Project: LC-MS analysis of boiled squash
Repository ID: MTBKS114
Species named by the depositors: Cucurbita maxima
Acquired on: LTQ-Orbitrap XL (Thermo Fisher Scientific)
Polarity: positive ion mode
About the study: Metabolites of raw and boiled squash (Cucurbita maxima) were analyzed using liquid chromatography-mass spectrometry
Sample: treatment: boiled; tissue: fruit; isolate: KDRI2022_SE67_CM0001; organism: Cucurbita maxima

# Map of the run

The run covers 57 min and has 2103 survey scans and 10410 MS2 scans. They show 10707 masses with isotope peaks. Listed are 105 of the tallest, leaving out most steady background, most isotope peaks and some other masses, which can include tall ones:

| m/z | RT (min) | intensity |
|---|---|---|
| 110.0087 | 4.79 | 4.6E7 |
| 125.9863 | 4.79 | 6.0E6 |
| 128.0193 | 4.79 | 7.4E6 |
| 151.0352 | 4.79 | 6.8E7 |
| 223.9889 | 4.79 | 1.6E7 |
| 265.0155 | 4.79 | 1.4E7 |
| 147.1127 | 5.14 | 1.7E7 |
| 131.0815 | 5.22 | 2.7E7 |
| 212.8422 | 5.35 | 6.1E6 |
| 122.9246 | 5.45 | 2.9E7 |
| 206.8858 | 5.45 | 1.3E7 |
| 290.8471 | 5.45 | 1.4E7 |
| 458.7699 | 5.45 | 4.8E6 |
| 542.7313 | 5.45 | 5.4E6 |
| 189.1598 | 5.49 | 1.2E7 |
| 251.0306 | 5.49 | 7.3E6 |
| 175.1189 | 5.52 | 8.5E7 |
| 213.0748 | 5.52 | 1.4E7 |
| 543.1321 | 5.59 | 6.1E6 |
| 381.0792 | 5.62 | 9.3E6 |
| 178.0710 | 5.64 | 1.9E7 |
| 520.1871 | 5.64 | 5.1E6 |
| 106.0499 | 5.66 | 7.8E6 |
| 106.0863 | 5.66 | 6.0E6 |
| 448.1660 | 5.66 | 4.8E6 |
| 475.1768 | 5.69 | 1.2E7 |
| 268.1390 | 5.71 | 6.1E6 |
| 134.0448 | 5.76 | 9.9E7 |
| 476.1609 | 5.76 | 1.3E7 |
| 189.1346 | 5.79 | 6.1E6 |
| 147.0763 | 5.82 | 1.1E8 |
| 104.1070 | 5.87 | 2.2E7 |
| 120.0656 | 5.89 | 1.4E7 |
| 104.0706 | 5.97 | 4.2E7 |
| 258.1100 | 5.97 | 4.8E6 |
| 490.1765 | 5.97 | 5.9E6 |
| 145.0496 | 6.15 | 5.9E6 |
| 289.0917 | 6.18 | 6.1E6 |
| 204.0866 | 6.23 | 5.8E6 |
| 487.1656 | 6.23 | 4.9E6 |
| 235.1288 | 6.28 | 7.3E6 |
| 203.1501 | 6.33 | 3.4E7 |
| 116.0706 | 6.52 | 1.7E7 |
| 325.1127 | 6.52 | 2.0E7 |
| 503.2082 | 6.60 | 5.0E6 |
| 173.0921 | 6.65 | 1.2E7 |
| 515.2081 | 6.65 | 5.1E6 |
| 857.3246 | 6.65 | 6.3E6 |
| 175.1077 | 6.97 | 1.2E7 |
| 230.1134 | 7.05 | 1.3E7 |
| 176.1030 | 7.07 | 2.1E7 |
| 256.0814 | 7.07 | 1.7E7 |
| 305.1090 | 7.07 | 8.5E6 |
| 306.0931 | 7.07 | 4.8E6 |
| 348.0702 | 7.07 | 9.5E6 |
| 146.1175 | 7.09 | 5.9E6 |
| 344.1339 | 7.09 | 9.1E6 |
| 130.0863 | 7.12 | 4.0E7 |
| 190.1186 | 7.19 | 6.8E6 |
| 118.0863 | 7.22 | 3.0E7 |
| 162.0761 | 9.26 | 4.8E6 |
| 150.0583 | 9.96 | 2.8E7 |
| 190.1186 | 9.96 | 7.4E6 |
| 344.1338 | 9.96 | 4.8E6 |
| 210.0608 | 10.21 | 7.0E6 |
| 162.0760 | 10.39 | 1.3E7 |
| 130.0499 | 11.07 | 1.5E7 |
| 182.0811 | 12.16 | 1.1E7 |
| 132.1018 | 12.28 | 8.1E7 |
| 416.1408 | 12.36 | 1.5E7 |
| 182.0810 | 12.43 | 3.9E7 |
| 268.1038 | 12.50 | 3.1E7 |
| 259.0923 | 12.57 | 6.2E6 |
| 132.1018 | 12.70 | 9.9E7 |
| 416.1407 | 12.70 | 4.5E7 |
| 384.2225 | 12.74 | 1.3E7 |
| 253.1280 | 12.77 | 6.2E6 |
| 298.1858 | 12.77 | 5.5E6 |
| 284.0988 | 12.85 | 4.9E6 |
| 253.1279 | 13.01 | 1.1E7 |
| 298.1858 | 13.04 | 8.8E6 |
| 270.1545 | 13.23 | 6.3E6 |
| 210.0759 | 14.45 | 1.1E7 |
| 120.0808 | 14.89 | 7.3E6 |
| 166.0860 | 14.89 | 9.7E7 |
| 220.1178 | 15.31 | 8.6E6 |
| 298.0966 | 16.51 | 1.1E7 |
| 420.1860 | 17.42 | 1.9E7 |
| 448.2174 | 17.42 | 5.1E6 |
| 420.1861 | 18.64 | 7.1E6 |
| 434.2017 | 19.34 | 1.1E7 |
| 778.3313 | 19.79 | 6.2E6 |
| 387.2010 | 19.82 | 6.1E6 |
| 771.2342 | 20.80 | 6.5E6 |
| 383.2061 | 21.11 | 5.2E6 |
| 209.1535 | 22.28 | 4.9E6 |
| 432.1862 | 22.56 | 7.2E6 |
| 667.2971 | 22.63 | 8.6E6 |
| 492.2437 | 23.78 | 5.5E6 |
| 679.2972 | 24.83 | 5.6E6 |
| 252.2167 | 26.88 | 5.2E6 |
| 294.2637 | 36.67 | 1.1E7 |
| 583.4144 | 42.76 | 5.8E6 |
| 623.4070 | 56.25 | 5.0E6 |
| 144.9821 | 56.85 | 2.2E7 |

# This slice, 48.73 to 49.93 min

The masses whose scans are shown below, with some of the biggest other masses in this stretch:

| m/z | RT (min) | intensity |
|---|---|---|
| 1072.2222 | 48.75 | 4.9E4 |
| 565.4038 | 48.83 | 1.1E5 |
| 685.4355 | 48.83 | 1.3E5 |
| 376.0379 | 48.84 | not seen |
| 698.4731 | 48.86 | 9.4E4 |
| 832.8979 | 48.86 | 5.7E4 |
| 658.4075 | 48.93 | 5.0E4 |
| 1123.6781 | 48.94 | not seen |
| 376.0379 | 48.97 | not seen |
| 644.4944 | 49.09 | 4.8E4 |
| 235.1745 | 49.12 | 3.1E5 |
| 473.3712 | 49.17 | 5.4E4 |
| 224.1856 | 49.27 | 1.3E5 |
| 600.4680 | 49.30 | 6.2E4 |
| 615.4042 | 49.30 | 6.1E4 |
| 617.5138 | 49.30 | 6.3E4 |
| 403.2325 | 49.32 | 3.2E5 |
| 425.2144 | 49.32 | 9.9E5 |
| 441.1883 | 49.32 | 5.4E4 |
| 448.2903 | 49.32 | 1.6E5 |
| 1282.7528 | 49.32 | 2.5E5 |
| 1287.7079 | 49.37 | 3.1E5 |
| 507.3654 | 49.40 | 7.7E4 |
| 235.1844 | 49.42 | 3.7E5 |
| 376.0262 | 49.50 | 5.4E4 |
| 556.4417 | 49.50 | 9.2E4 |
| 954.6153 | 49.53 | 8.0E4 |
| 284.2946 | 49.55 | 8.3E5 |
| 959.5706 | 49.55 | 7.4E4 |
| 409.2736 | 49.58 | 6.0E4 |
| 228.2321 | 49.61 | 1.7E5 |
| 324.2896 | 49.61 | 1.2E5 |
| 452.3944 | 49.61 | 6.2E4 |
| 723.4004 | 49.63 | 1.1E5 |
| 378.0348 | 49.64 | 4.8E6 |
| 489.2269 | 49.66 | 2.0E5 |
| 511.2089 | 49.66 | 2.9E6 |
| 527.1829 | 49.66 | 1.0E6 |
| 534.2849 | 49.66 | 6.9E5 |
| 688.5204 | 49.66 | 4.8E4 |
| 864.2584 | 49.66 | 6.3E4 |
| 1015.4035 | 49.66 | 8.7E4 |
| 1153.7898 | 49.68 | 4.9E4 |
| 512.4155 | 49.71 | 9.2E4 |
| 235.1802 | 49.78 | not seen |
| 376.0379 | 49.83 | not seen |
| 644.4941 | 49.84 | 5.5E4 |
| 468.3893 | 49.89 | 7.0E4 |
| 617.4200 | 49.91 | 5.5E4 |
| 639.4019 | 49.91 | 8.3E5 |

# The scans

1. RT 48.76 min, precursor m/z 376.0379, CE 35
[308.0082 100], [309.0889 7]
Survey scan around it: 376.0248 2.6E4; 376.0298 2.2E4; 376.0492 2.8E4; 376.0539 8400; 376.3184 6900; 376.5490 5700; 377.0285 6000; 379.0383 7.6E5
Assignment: Ion formula C15H17Cl3N3O2+; adduct and structure open. A better scan would help confirm this. Much of the strong signal is not assigned to this ion.

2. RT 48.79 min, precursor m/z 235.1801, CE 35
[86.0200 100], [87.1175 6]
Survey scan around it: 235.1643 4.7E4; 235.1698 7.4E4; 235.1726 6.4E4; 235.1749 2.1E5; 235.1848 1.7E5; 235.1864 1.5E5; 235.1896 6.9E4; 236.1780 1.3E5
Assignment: Ion formula probably C14H23N2O+. Much of the strong signal is not assigned to this ion.

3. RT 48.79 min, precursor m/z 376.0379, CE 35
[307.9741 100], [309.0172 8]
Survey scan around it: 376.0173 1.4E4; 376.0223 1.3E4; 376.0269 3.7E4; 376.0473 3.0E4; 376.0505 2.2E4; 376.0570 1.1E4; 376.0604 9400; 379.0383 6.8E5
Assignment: [M+H]+ of C15H16Cl3N3O2; best candidate, uncertain: Prochloraz, CCCN(CCOc1c(Cl)cc(Cl)cc1Cl)C(=O)n1ccnc1. Estimated probability 0.68. Class: Phenol ethers. A better scan would help confirm this.
Possible structures for C15H16Cl3N3O2 [M+H]+ (probability):
  68% Prochloraz, CCCN(CCOc1c(Cl)cc(Cl)cc1Cl)C(=O)n1ccnc1
  32% other
Peak formulas, by exact mass:
  m/z 307.9741 C10H9Cl3N3O2+

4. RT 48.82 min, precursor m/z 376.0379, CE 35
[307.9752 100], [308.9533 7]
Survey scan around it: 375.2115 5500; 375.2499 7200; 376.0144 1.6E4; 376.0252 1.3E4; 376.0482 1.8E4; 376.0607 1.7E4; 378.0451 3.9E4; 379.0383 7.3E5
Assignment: [M+H]+ of C15H16Cl3N3O2; best candidate, uncertain: Prochloraz, CCCN(CCOc1c(Cl)cc(Cl)cc1Cl)C(=O)n1ccnc1. Estimated probability 0.69. Class: Phenol ethers. A better scan would help confirm this.
Possible structures for C15H16Cl3N3O2 [M+H]+ (probability):
  69% Prochloraz, CCCN(CCOc1c(Cl)cc(Cl)cc1Cl)C(=O)n1ccnc1
  31% other
Peak formulas, by exact mass:
  m/z 307.9752 C10H9Cl3N3O2+

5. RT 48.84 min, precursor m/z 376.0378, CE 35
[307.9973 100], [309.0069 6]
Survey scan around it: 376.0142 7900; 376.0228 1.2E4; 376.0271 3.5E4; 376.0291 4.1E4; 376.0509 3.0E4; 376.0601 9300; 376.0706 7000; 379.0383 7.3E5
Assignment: Ion formula C15H17Cl3N3O2+; adduct and structure open. A better scan would help confirm this. Much of the strong signal is not assigned to this ion.

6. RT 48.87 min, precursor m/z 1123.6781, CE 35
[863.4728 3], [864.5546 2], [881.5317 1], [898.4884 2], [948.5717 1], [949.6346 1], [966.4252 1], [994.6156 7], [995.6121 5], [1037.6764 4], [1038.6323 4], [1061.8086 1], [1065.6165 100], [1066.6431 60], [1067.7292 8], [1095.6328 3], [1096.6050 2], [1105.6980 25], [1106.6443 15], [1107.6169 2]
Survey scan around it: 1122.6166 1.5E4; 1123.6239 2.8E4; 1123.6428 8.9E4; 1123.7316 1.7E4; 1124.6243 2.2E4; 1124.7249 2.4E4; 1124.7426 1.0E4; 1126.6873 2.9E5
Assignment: Ion C60H92N8NaO11+, likely [M+Na]+ of C60H92N8O11; structure open. A better scan would help confirm this. Estimated probability 0.81.
Possible structures for C60H92N8O11 [M+Na]+ (probability):
  29% Aureobasidin A, CCC(C)C1NC(=O)C2CCCN2C(=O)C(Cc2ccccc2)N(C)C(=O)C(Cc2ccccc2)NC(=O)C(C(C)C)N(C)C(=O)C(C(C)CC)OC(=O)C(C(C)(C)O)N(C)C(=O)C(CC(C)C)NC(=O)C(C(C)C)N(C)C1=O
  71% other
Peak formulas, by exact mass:
  m/z 1106.6443 C60H89N7NaO11+
  m/z 1066.6431 C59H89N5NaO11+
  m/z 1065.6165 C58H86N6NaO11+
  m/z 1037.6764 C57H90N8NaO8+

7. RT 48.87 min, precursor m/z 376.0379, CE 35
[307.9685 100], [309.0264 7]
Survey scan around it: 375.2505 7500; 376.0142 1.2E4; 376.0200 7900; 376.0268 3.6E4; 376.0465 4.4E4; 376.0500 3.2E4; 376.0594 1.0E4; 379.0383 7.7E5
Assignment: [M+H]+ of C15H16Cl3N3O2; best candidate, uncertain: Prochloraz, CCCN(CCOc1c(Cl)cc(Cl)cc1Cl)C(=O)n1ccnc1. Estimated probability 0.69. Class: Phenol ethers. A better scan would help confirm this.
Possible structures for C15H16Cl3N3O2 [M+H]+ (probability):
  69% Prochloraz, CCCN(CCOc1c(Cl)cc(Cl)cc1Cl)C(=O)n1ccnc1
  31% other

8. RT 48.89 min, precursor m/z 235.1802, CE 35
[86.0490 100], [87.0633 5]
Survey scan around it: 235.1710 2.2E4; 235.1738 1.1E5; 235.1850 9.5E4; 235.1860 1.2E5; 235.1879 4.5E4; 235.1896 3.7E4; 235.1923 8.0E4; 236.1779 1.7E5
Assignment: Ion formula probably C14H23N2O+. Estimated probability 0.66.

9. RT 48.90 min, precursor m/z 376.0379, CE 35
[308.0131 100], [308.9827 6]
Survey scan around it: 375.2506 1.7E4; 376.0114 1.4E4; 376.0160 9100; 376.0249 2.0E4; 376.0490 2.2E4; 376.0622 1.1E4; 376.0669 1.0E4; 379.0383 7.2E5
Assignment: [M+H]+ of C15H16Cl3N3O2; best candidate, uncertain: Prochloraz, CCCN(CCOc1c(Cl)cc(Cl)cc1Cl)C(=O)n1ccnc1. Estimated probability 0.69. Class: Phenol ethers. A better scan would help confirm this.
Possible structures for C15H16Cl3N3O2 [M+H]+ (probability):
  69% Prochloraz, CCCN(CCOc1c(Cl)cc(Cl)cc1Cl)C(=O)n1ccnc1
  31% other
Peak formulas, by exact mass:
  m/z 308.0131 C11H13Cl3N3O+

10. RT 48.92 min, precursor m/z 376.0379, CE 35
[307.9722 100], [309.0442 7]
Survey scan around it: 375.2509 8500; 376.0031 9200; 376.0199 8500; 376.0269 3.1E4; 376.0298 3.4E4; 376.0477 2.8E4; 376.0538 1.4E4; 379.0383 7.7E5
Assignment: Ion formula C15H17Cl3N3O2+; adduct and structure open. A better scan would help confirm this. Much of the strong signal is not assigned to this ion.

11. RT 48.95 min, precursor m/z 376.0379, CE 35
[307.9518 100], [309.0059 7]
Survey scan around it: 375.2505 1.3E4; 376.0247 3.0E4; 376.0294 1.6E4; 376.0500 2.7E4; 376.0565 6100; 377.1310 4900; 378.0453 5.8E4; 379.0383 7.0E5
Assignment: Ion formula C15H17Cl3N3O2+; adduct and structure open. A better scan would help confirm this. Much of the strong signal is not assigned to this ion.

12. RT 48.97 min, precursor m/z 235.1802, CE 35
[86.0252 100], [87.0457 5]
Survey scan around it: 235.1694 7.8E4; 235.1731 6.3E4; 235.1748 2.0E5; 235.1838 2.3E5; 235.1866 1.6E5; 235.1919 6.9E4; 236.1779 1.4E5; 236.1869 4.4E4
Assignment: Ion formula probably C14H23N2O+. Much of the strong signal is not assigned to this ion.

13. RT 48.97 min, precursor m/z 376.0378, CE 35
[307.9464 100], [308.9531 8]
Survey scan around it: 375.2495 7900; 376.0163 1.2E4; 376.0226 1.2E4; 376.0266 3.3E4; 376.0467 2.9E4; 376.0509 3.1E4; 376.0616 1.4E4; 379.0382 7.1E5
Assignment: Ion formula C15H17Cl3N3O2+; adduct and structure open. A better scan would help confirm this. Much of the strong signal is not assigned to this ion.

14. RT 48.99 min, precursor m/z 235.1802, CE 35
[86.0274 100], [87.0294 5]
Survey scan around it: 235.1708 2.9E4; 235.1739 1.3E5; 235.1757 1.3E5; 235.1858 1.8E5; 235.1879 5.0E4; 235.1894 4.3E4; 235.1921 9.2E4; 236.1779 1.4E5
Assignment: Ion formula probably C14H23N2O+. Much of the strong signal is not assigned to this ion.

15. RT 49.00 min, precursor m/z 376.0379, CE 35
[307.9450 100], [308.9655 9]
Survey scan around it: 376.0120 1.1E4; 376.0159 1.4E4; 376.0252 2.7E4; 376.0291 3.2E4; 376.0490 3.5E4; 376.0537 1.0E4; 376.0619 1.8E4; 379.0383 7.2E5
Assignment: Ion formula C15H17Cl3N3O2+; adduct and structure open. A better scan would help confirm this. Much of the strong signal is not assigned to this ion.

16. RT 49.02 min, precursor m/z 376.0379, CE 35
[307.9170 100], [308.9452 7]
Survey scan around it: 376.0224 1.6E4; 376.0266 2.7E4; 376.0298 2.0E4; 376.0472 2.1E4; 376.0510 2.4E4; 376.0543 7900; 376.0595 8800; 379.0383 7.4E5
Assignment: Ion formula C15H17Cl3N3O2+; adduct and structure open. A better scan would help confirm this. Much of the strong signal is not assigned to this ion.

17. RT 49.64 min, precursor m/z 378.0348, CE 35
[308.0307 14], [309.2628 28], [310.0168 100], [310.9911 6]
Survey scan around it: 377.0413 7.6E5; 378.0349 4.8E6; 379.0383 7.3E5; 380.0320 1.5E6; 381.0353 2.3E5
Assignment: [M+H]+ of C15H16Cl3N3O2, probably Prochloraz, CCCN(CCOc1c(Cl)cc(Cl)cc1Cl)C(=O)n1ccnc1. What was isolated is the M+2 isotope of that ion. Estimated probability 0.73.

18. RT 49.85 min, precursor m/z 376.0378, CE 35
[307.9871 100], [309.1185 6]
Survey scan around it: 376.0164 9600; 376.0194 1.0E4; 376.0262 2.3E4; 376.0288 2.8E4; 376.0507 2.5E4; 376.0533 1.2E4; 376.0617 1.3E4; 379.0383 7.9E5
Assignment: Likely inorganic or metal-containing ion. A better scan would help confirm this. Estimated probability 0.78.

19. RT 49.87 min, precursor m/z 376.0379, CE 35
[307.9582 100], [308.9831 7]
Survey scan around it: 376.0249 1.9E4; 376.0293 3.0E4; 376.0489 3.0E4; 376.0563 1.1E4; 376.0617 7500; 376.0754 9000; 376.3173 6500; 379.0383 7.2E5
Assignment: Likely inorganic or metal-containing ion. A better scan would help confirm this. Estimated probability 0.78.

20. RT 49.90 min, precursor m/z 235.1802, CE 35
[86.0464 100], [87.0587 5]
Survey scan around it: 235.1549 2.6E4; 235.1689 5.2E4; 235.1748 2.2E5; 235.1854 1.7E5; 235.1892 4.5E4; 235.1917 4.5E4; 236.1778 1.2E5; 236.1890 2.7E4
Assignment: Ion formula probably C14H23N2O+. Estimated probability 0.67.

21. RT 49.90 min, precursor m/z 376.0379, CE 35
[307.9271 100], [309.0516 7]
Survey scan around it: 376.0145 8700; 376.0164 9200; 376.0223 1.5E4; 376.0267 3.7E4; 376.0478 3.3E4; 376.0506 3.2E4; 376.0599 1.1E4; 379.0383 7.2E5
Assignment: Likely inorganic or metal-containing ion. A better scan would help confirm this. Estimated probability 0.78.

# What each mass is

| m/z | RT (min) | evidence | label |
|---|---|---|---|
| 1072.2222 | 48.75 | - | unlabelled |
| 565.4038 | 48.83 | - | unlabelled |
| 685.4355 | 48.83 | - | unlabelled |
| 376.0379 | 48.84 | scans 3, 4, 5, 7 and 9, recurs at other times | tentatively Prochloraz, C15H16Cl3N3O2 [M+H]+ (not in the survey scan, so doubtful) (perhaps background, or a peak's tail) |
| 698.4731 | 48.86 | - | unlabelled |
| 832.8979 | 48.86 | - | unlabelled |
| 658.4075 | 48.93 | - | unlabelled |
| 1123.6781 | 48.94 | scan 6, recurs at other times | probably C60H92N8O11 [M+Na]+ (not in the survey scan, so doubtful) (perhaps background, or a peak's tail) |
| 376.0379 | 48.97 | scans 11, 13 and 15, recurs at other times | probably C15H17Cl3N3O2+ (the spectrum may be mixed) (not in the survey scan, so doubtful) (perhaps background, or a peak's tail) |
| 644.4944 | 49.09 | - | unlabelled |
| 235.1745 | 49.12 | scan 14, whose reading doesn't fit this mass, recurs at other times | unlabelled (perhaps background, or a peak's tail) |
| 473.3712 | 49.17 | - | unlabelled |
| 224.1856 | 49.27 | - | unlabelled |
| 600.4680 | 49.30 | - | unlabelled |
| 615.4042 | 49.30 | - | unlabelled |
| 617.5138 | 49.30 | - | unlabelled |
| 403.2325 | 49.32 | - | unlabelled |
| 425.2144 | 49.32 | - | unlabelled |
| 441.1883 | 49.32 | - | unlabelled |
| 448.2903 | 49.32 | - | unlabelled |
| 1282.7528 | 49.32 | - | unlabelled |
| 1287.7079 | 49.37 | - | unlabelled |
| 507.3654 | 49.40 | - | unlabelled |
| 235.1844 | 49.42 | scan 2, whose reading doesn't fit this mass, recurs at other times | unlabelled (perhaps background, or a peak's tail) |
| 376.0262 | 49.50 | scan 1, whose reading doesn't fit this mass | unlabelled |
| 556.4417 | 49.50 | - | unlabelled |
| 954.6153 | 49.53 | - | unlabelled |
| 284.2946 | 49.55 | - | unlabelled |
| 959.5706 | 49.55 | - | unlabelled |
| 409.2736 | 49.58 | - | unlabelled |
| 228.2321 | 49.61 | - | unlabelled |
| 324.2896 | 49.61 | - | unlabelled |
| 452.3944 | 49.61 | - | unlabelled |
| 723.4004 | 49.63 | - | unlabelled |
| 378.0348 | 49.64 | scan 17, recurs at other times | perhaps an isotope peak of C15H17Cl3N3O2+ (perhaps background, or a peak's tail) |
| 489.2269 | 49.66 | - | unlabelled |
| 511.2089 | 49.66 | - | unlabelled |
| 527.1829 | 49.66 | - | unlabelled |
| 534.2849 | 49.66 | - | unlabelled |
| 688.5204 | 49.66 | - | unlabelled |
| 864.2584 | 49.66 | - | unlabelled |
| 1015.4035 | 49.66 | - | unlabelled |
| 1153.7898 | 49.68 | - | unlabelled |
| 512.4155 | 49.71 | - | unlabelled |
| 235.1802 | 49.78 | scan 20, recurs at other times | tentatively C14H23N2O+ (not in the survey scan, so doubtful) (perhaps background, or a peak's tail) |
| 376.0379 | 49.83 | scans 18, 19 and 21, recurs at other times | probably an inorganic or metal-containing ion (not in the survey scan, so doubtful) (perhaps background, or a peak's tail) |
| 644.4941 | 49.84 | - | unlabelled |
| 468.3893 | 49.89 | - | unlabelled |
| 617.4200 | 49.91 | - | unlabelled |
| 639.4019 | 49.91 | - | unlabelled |